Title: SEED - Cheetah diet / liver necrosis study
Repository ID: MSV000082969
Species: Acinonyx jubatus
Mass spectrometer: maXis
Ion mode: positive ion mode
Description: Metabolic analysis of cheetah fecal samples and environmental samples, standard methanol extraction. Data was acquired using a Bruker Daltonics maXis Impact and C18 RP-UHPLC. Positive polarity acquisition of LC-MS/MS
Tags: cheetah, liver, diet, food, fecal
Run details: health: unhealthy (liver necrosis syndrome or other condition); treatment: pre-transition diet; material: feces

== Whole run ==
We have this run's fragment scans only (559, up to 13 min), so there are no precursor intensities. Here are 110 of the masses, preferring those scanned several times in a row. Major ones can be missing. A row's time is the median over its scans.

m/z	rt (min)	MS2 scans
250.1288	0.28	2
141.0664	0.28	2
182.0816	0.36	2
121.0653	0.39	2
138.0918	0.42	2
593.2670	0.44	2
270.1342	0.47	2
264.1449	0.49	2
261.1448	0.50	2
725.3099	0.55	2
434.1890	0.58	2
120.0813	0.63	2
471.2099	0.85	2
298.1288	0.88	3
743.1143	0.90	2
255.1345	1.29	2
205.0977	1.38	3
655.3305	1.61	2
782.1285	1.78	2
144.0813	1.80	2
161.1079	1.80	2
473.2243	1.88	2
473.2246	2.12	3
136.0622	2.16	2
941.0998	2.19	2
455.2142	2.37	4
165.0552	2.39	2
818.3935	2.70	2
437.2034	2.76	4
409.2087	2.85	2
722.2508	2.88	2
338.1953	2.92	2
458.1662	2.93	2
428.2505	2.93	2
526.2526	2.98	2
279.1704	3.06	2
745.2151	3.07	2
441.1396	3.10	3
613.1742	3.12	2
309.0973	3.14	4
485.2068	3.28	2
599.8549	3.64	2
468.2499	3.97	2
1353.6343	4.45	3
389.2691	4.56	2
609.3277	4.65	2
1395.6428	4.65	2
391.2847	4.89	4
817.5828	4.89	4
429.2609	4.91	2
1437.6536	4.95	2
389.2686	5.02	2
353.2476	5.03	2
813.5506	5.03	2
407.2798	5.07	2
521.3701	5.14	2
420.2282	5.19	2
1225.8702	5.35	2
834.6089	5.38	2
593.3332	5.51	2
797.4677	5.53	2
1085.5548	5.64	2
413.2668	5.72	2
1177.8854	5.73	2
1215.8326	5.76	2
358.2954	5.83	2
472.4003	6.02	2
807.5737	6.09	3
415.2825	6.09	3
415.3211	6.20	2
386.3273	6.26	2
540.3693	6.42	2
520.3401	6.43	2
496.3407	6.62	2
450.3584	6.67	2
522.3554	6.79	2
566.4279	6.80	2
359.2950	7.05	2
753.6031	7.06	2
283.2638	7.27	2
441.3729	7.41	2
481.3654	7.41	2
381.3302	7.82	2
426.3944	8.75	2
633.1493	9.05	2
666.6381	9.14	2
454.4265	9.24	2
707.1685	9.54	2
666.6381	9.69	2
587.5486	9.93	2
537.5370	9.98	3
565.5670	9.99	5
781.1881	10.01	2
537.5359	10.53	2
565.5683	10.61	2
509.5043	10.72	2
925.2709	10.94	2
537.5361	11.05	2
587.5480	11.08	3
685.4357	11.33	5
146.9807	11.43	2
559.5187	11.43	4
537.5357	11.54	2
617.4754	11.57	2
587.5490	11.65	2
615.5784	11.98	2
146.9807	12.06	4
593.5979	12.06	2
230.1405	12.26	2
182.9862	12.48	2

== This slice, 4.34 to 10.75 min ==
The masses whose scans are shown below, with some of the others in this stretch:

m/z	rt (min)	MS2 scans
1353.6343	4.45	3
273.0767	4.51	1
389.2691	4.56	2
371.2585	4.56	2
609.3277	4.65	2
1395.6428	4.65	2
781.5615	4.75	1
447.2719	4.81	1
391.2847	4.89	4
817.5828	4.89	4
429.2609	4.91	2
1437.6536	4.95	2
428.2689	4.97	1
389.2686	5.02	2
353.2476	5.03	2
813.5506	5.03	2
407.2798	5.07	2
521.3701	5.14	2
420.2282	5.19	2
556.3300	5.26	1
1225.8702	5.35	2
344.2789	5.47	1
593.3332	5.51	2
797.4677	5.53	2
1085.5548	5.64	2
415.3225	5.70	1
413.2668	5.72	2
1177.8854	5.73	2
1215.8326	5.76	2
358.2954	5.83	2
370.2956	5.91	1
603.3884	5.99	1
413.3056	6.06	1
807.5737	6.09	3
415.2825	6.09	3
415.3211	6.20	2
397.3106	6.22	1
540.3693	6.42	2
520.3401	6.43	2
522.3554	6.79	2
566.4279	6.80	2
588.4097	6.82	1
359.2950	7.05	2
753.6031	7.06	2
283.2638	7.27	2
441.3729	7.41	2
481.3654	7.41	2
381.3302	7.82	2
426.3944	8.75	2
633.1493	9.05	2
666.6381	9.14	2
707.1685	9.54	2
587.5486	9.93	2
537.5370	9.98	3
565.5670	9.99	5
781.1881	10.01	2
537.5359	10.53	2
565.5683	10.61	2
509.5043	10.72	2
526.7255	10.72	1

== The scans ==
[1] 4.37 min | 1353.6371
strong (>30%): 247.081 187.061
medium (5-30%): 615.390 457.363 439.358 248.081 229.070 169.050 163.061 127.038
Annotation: Ion C63H101O31+, likely [M+H]+ of C63H100O31; structure open. Confidence 0.88. Likely class: Organooxygen compounds.
Fragment ions:
  439.358: C30H47O2+
  247.081: C10H15O7+
  229.070: C10H13O6+
  187.061: C8H11O5+
  169.050: C8H9O4+
  163.061: C6H11O5+
  127.038: C6H7O3+
Ranked candidates for C63H100O31 [M+H]+:
  CC(=O)OCC1OC(OC2C(O)COC(OC3C(O)C(C)(C)CC4C5=CCC6C7(C)CCC(OC8OC(C(=O)O)C(O)C(O)C8OC8OC(CO)C(O)C(O)C8OC8OC(CO)C(O)C(O)C8O)C(C)(CO)C7CCC6(C)C5(C)CCC43C)C2O)C(O)C(OC(C)=O)C1O (in silico), p=0.10
  CC(=O)OCC1OC(OC2C(O)COC(OC3C(O)C(C)(C)CC4C5=CCC6C7(C)CCC(OC8OC(C(=O)O)C(O)C(O)C8OC8OC(CO)C(O)C(O)C8OC8OC(CO)C(O)C(O)C8O)C(C)(CO)C7CCC6(C)C5(C)CCC43C)C2O)C(O)C(O)C1OC(C)=O (in silico), p=0.06
  none of these, p=0.84

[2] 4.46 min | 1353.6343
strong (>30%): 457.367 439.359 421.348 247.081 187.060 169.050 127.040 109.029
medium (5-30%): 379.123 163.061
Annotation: Ion C63H101O31+, likely [M+H]+ of C63H100O31; structure open. Confidence 0.89.
Fragment ions:
  457.367: C30H49O3+
  439.359: C30H47O2+
  421.348: C30H45O+
  379.123: C15H23O11+
  247.081: C10H15O7+
  169.050: C8H9O4+
  163.061: C6H11O5+
  127.040: C6H7O3+
  109.029: C6H5O2+
Ranked candidates for C63H100O31 [M+H]+:
  CC(=O)OCC1OC(OC2C(O)COC(OC3C(O)C(C)(C)CC4C5=CCC6C7(C)CCC(OC8OC(C(=O)O)C(O)C(O)C8OC8OC(CO)C(O)C(O)C8OC8OC(CO)C(O)C(O)C8O)C(C)(CO)C7CCC6(C)C5(C)CCC43C)C2O)C(O)C(O)C1OC(C)=O (in silico), p=0.07
  CC(=O)OCC1OC(OC2C(O)COC(OC3C(O)C(C)(C)CC4C5=CCC6C7(C)CCC(OC8OC(C(=O)O)C(O)C(O)C8OC8OC(CO)C(O)C(O)C8OC8OC(CO)C(O)C(O)C8O)C(C)(CO)C7CCC6(C)C5(C)CCC43C)C2O)C(O)C(OC(C)=O)C1O (in silico), p=0.05
  none of these, p=0.88

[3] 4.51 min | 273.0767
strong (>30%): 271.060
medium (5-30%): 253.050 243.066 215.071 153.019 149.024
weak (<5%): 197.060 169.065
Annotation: Ion C15H13O5+, likely [M+H]+ of C15H12O5; structure open.

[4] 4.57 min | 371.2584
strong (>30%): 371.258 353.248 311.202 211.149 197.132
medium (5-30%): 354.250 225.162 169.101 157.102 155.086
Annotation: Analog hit: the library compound | CC(CCC(=O)O)C1CCC2(O)C3C(O)CC4CC(O)CCC4(C)C3CCC12C | [M+H-2H2O]+ | delta -2.0157 | -H2. That gives C24H35O3+. The link is tentative.
Fragment ions:
  371.258: C24H35O3+ (precursor)
  353.248: C24H33O2+ (H2O lost)
  311.202: C21H27O2+ (C3H8O lost)
  211.149: C16H19+ (C8H16O3 lost)
  197.132: C15H17+ (C9H18O3 lost)
  169.101: C13H13+
  157.102: C12H13+
  155.086: C12H11+

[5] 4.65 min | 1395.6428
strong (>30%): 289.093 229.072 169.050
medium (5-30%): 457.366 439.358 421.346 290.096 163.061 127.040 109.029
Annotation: Small ions: 127.040 C6H7O3+, 109.029 C6H5O2+. Formula: undetermined. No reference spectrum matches.

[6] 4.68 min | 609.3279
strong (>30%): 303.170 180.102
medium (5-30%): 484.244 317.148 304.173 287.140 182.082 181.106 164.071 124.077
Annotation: Ion C33H45N4O7+, likely [M+H]+ of C33H44N4O7; structure open. Confidence 0.86. Likely class: Tetrapyrroles and derivatives.
Fragment ions:
  484.244: C26H34N3O6+ (C7H11NO lost)
  303.170: C17H23N2O3+
  287.140: C16H19N2O3+
  182.082: C9H12NO3+
  180.102: C10H14NO2+
  164.071: C9H10NO2+

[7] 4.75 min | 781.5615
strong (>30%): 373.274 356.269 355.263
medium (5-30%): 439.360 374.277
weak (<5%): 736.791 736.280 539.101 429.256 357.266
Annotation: Tentative composition C48H77O8+. Another ion of the same compound would help confirm this. Confidence 0.85.
Fragment ions:
  439.360: C30H47O2+
  373.274: C24H37O3+
  355.263: C24H35O2+

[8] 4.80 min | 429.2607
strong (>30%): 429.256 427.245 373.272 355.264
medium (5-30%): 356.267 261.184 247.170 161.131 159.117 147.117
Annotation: Composition C24H38NaO5+; not identified further. This scan alone may not settle the call. Confidence 0.91.
Fragment ions:
  373.272: C22H38NaO3+ (C2O2 lost)
  261.184: C15H26NaO2+ (C9H12O3 lost)
  247.170: C16H23O2+ (C8H15NaO3 lost)
  159.117: C12H15+
  147.117: C11H15+

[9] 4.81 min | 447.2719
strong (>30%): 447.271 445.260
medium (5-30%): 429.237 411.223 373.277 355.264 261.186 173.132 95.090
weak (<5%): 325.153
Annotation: Tentative composition C24H40NaO6+.

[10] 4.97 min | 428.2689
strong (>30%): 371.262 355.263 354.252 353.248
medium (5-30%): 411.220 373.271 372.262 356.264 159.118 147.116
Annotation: Small ions: 159.118 C12H15+, 147.116 C11H15+. Formula: undetermined. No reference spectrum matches.

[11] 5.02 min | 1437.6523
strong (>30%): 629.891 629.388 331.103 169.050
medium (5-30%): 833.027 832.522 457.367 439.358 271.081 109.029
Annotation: Small ions: 109.029 C6H5O2+. Formula: undetermined. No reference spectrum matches.

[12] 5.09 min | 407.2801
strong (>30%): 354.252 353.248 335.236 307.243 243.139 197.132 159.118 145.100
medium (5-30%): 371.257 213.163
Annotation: Composition C24H39O5+; not identified further. This scan alone may not settle the call.

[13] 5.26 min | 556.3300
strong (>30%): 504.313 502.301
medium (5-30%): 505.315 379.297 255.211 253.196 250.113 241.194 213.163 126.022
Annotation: Tentatively CC(CCC(O)C(C)C(=O)NCCS(=O)(=O)O)C1CCC2C3C(O)CC4CC(O)CCC4(C)C3CC(O)C12C or a related isomer (C29H51NO8S, [M+H-H2O]+). Confidence 0.68. Likely class: Steroids and steroid derivatives.
Fragment ions:
  502.301: C29H44NO4S+ (3 H2O lost)
  255.211: C19H27+
  253.196: C19H25+
  250.113: C10H20NO4S+
  126.022: C2H8NO3S+

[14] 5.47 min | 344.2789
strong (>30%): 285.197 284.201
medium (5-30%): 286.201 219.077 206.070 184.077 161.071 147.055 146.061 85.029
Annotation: Tentative composition C19H38NO4+. Much of the strong signal is not assigned to this ion.

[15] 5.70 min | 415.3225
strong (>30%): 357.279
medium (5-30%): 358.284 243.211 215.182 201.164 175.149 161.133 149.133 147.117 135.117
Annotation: Tentatively CC(CCC(=O)OCCCO)C1CCC2C3CCC4CC(O)CCC4(C)C3CC(O)C12C or a related isomer (C27H46O5, [M+H-2H2O]+). Confidence 0.62. Likely class: Steroids and steroid derivatives.
Fragment ions:
  357.279: C24H37O2+ (C3H6O lost)
  243.211: C18H27+ (C9H16O3 lost)
  201.164: C15H21+
  175.149: C13H19+
  161.133: C12H17+
  149.133: C11H17+
  147.117: C11H15+
  135.117: C10H15+
Ranked candidates:
  CC(CCC(=O)OCCCO)C1CCC2C3CCC4CC(O)CCC4(C)C3CC(O)C12C as [M+H-2H2O]+, p=0.31
  CC(CCC(=O)OCCCO)C1CCC2C3C(O)CC4CC(O)CCC4(C)C3CCC12C as [M+H-2H2O]+, p=0.14
  C=CCOC(=O)CCC(C)C1CCC2C3CCC4CC(O)CCC4(C)C3CC(O)C12C as [M+H-H2O]+, p=0.07
  COCCOC(=O)CCC(C)C1CCC2C3CCC4CC(O)CCC4(C)C3CC(O)C12C as [M+H-2H2O]+, p=0.03
  none of these, p=0.45

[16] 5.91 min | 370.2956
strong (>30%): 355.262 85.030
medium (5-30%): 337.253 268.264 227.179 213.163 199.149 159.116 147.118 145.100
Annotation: Tentative composition C21H40NO4+. Confidence 0.80.
Fragment ions:
  268.264: C17H34NO+ (C4H6O3 lost)
  199.149: C15H19+
  159.116: C12H15+
  147.118: C11H15+
  85.030: C4H5O2+

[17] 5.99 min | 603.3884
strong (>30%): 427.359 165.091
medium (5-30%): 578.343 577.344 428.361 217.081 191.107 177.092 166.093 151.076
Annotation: Losses from the precursor: C6H8O6 to 427.359. Small ions: 151.076 C9H11O2+. Formula: undetermined. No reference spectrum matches.

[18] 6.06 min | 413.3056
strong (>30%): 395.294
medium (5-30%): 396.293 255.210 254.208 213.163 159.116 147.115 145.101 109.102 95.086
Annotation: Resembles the [M+H-2H2O]+ spectrum of a known compound (COC(=O)C(C)=CCCC(C)C1CCC2C3C(O)CC4CC(O)CCC4(C)C3CC(O)C12C, m/z 427.3207); the precursor differs by -CH2. Ion formula C27H41O3+. The formula is firmer than the structure.
Fragment ions:
  395.294: C27H39O2+ (H2O lost)
  255.210: C19H27+ (C8H14O3 lost)
  159.116: C12H15+
  145.101: C11H13+
  95.086: C7H11+

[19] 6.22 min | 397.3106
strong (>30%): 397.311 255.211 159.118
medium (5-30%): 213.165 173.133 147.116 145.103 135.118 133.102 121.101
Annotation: Composition C27H41O2+; not identified further. Confidence 1.00. Likely class: Steroids and steroid derivatives.
Fragment ions:
  397.311: C27H41O2+ (precursor)
  255.211: C19H27+ (C8H14O2 lost)
  213.165: C16H21+ (C11H20O2 lost)
  173.133: C13H17+
  135.118: C10H15+
  133.102: C10H13+
  121.101: C9H13+

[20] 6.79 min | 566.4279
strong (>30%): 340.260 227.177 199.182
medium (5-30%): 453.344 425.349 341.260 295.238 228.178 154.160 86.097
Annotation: Ion C30H56N5O5+, likely [M+H]+ of C30H55N5O5; structure open. Confidence 0.99. Likely class: Carboxylic acids and derivatives.
Fragment ions:
  453.344: C24H45N4O4+ (C6H11NO lost)
  425.349: C23H45N4O3+ (C7H11NO2 lost)
  340.260: C18H34N3O3+
  295.238: C17H31N2O2+
  227.177: C12H23N2O2+
  199.182: C11H23N2O+
  154.160: C10H20N+
  86.097: C5H12N+
Ranked candidates for C30H55N5O5 [M+H]+:
  CC(C)CC1NC(=O)C(CC(C)C)NC(=O)C(CC(C)C)NC(=O)C(CC(C)C)NC(=O)C(CC(C)C)NC1=O, p=0.19
  Viscumamide, CCC(C)C1NC(=O)C(CC(C)C)NC(=O)C(C(C)CC)NC(=O)C(CC(C)C)NC(=O)C(CC(C)C)NC1=O, p=0.13
  Clavatustide C, CCC(C)C1NC(=O)C(CC(C)C)NC(=O)C(CC(C)C)NC(=O)C(CC(C)C)NC(=O)C(C(C)CC)NC1=O, p=0.07
  Cyclo-(L-Ile-Leu-Leu-Leu-Leu), CCC(C)C1NC(=O)C(CC(C)C)NC(=O)C(CC(C)C)NC(=O)C(CC(C)C)NC(=O)C(CC(C)C)NC1=O, p=0.07
  none of these, p=0.54

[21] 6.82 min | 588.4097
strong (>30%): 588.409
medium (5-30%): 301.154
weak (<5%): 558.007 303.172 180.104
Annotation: Comes out with scan 20, and the two masses fit one molecule, C30H55N5O5, as [M+H]+ there and [M+Na]+ here. Tentatively Viscumamide, CCC(C)C1NC(=O)C(CC(C)C)NC(=O)C(C(C)CC)NC(=O)C(CC(C)C)NC(=O)C(CC(C)C)NC1=O or a related isomer (C30H55N5O5, [M+Na]+). Confidence 0.51. Likely class: Carboxylic acids and derivatives. Another ion of the same compound would help confirm this.
Fragment ions:
  588.409: C30H55N5NaO5+ (precursor)
  301.154: C15H22N2NaO3+

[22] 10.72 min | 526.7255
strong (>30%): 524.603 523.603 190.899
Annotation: Reads as inorganic or metal-containing ion. Confidence 0.80.

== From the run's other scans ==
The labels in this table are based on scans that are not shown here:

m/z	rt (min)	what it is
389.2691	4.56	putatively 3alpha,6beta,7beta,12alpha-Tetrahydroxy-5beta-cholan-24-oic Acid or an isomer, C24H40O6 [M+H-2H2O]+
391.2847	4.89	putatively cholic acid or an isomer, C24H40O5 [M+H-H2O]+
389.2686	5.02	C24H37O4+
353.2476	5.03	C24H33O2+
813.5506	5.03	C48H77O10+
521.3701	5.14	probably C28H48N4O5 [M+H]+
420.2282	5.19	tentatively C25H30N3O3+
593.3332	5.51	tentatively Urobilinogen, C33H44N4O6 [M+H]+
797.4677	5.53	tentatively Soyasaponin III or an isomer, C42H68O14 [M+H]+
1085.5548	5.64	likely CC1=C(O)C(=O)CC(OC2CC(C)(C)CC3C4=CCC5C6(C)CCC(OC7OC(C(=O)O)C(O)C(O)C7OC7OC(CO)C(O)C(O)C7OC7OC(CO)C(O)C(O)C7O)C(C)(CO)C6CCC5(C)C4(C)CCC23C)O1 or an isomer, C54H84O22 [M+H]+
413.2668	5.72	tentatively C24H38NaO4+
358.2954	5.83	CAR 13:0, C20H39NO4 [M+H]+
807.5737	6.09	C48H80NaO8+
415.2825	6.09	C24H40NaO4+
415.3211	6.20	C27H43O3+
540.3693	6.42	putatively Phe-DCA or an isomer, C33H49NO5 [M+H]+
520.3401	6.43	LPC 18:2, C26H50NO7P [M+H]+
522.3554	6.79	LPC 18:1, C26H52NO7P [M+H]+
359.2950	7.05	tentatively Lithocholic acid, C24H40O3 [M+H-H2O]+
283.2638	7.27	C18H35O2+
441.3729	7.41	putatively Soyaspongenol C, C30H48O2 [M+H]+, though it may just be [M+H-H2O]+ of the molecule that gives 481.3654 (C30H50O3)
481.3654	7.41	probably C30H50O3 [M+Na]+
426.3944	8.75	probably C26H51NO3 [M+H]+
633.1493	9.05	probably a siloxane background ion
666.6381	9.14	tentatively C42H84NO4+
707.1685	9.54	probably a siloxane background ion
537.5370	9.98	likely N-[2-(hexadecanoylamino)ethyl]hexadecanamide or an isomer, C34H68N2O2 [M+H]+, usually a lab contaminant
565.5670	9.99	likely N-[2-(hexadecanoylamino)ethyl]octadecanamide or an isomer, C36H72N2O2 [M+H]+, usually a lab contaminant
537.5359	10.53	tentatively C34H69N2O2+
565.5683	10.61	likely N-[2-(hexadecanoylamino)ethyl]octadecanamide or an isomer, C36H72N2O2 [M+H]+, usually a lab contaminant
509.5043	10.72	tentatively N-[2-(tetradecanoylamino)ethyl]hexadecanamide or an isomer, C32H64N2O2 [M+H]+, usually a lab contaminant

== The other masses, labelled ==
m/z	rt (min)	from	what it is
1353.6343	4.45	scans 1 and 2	probably C63H100O31 [M+H]+
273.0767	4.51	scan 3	probably C15H12O5 [M+H]+
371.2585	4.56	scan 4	C24H35O3+
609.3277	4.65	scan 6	probably C33H44N4O7 [M+H]+
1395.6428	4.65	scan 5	no label
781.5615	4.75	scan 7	tentatively C48H77O8+
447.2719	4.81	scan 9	tentatively C24H40NaO6+
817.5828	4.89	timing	probably [2M+H]+ of the molecule that gives 391.2847 (putatively cholic acid or an isomer)
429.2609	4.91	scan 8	probably C24H38NaO5+
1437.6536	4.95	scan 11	no label
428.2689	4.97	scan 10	no label
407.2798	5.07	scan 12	probably C24H39O5+
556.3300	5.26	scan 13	tentatively CC(CCC(O)C(C)C(=O)NCCS(=O)(=O)O)C1CCC2C3C(O)CC4CC(O)CCC4(C)C3CC(O)C12C or an isomer, C29H51NO8S [M+H-H2O]+
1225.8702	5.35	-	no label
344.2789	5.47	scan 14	tentatively C19H38NO4+ (the spectrum may be mixed)
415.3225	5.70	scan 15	tentatively CC(CCC(=O)OCCCO)C1CCC2C3CCC4CC(O)CCC4(C)C3CC(O)C12C or an isomer, C27H46O5 [M+H-2H2O]+
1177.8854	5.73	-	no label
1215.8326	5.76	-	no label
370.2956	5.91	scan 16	tentatively C21H40NO4+
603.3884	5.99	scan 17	no label
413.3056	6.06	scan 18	C27H41O3+
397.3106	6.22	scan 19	C27H41O2+
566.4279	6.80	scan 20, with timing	probably [M+H]+ of the molecule that gives 588.4097 (tentatively Viscumamide or an isomer)
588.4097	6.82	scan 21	tentatively Viscumamide or an isomer, C30H55N5O5 [M+Na]+
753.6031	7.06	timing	probably [2M+H]+ of the molecule that gives 359.2950 (tentatively Lithocholic acid)
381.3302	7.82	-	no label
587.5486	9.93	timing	probably [M+Na]+ of the molecule that gives 565.5670 (likely N-[2-(hexadecanoylamino)ethyl]octadecanamide or an isomer), usually a lab contaminant
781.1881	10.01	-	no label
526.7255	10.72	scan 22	probably an inorganic or metal-containing ion

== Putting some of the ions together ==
- At 4.89 min, 2 masses probably come from one molecule, putatively cholic acid or an isomer (C24H40O5): 391.2847 [M+H-H2O]+ and 817.5828 [2M+H]+.
- At 6.82 min, 2 masses probably come from one molecule, tentatively Viscumamide or an isomer (C30H55N5O5): 588.4097 [M+Na]+ and 566.4279 [M+H]+.
- At 7.05 min, 2 masses probably come from one molecule, tentatively Lithocholic acid (C24H40O3): 359.2950 [M+H-H2O]+ and 753.6031 [2M+H]+.
- At 9.99 min, 2 masses probably come from one molecule, likely N-[2-(hexadecanoylamino)ethyl]octadecanamide or an isomer (C36H72N2O2), usually a lab contaminant: 565.5670 [M+H]+ and 587.5486 [M+Na]+.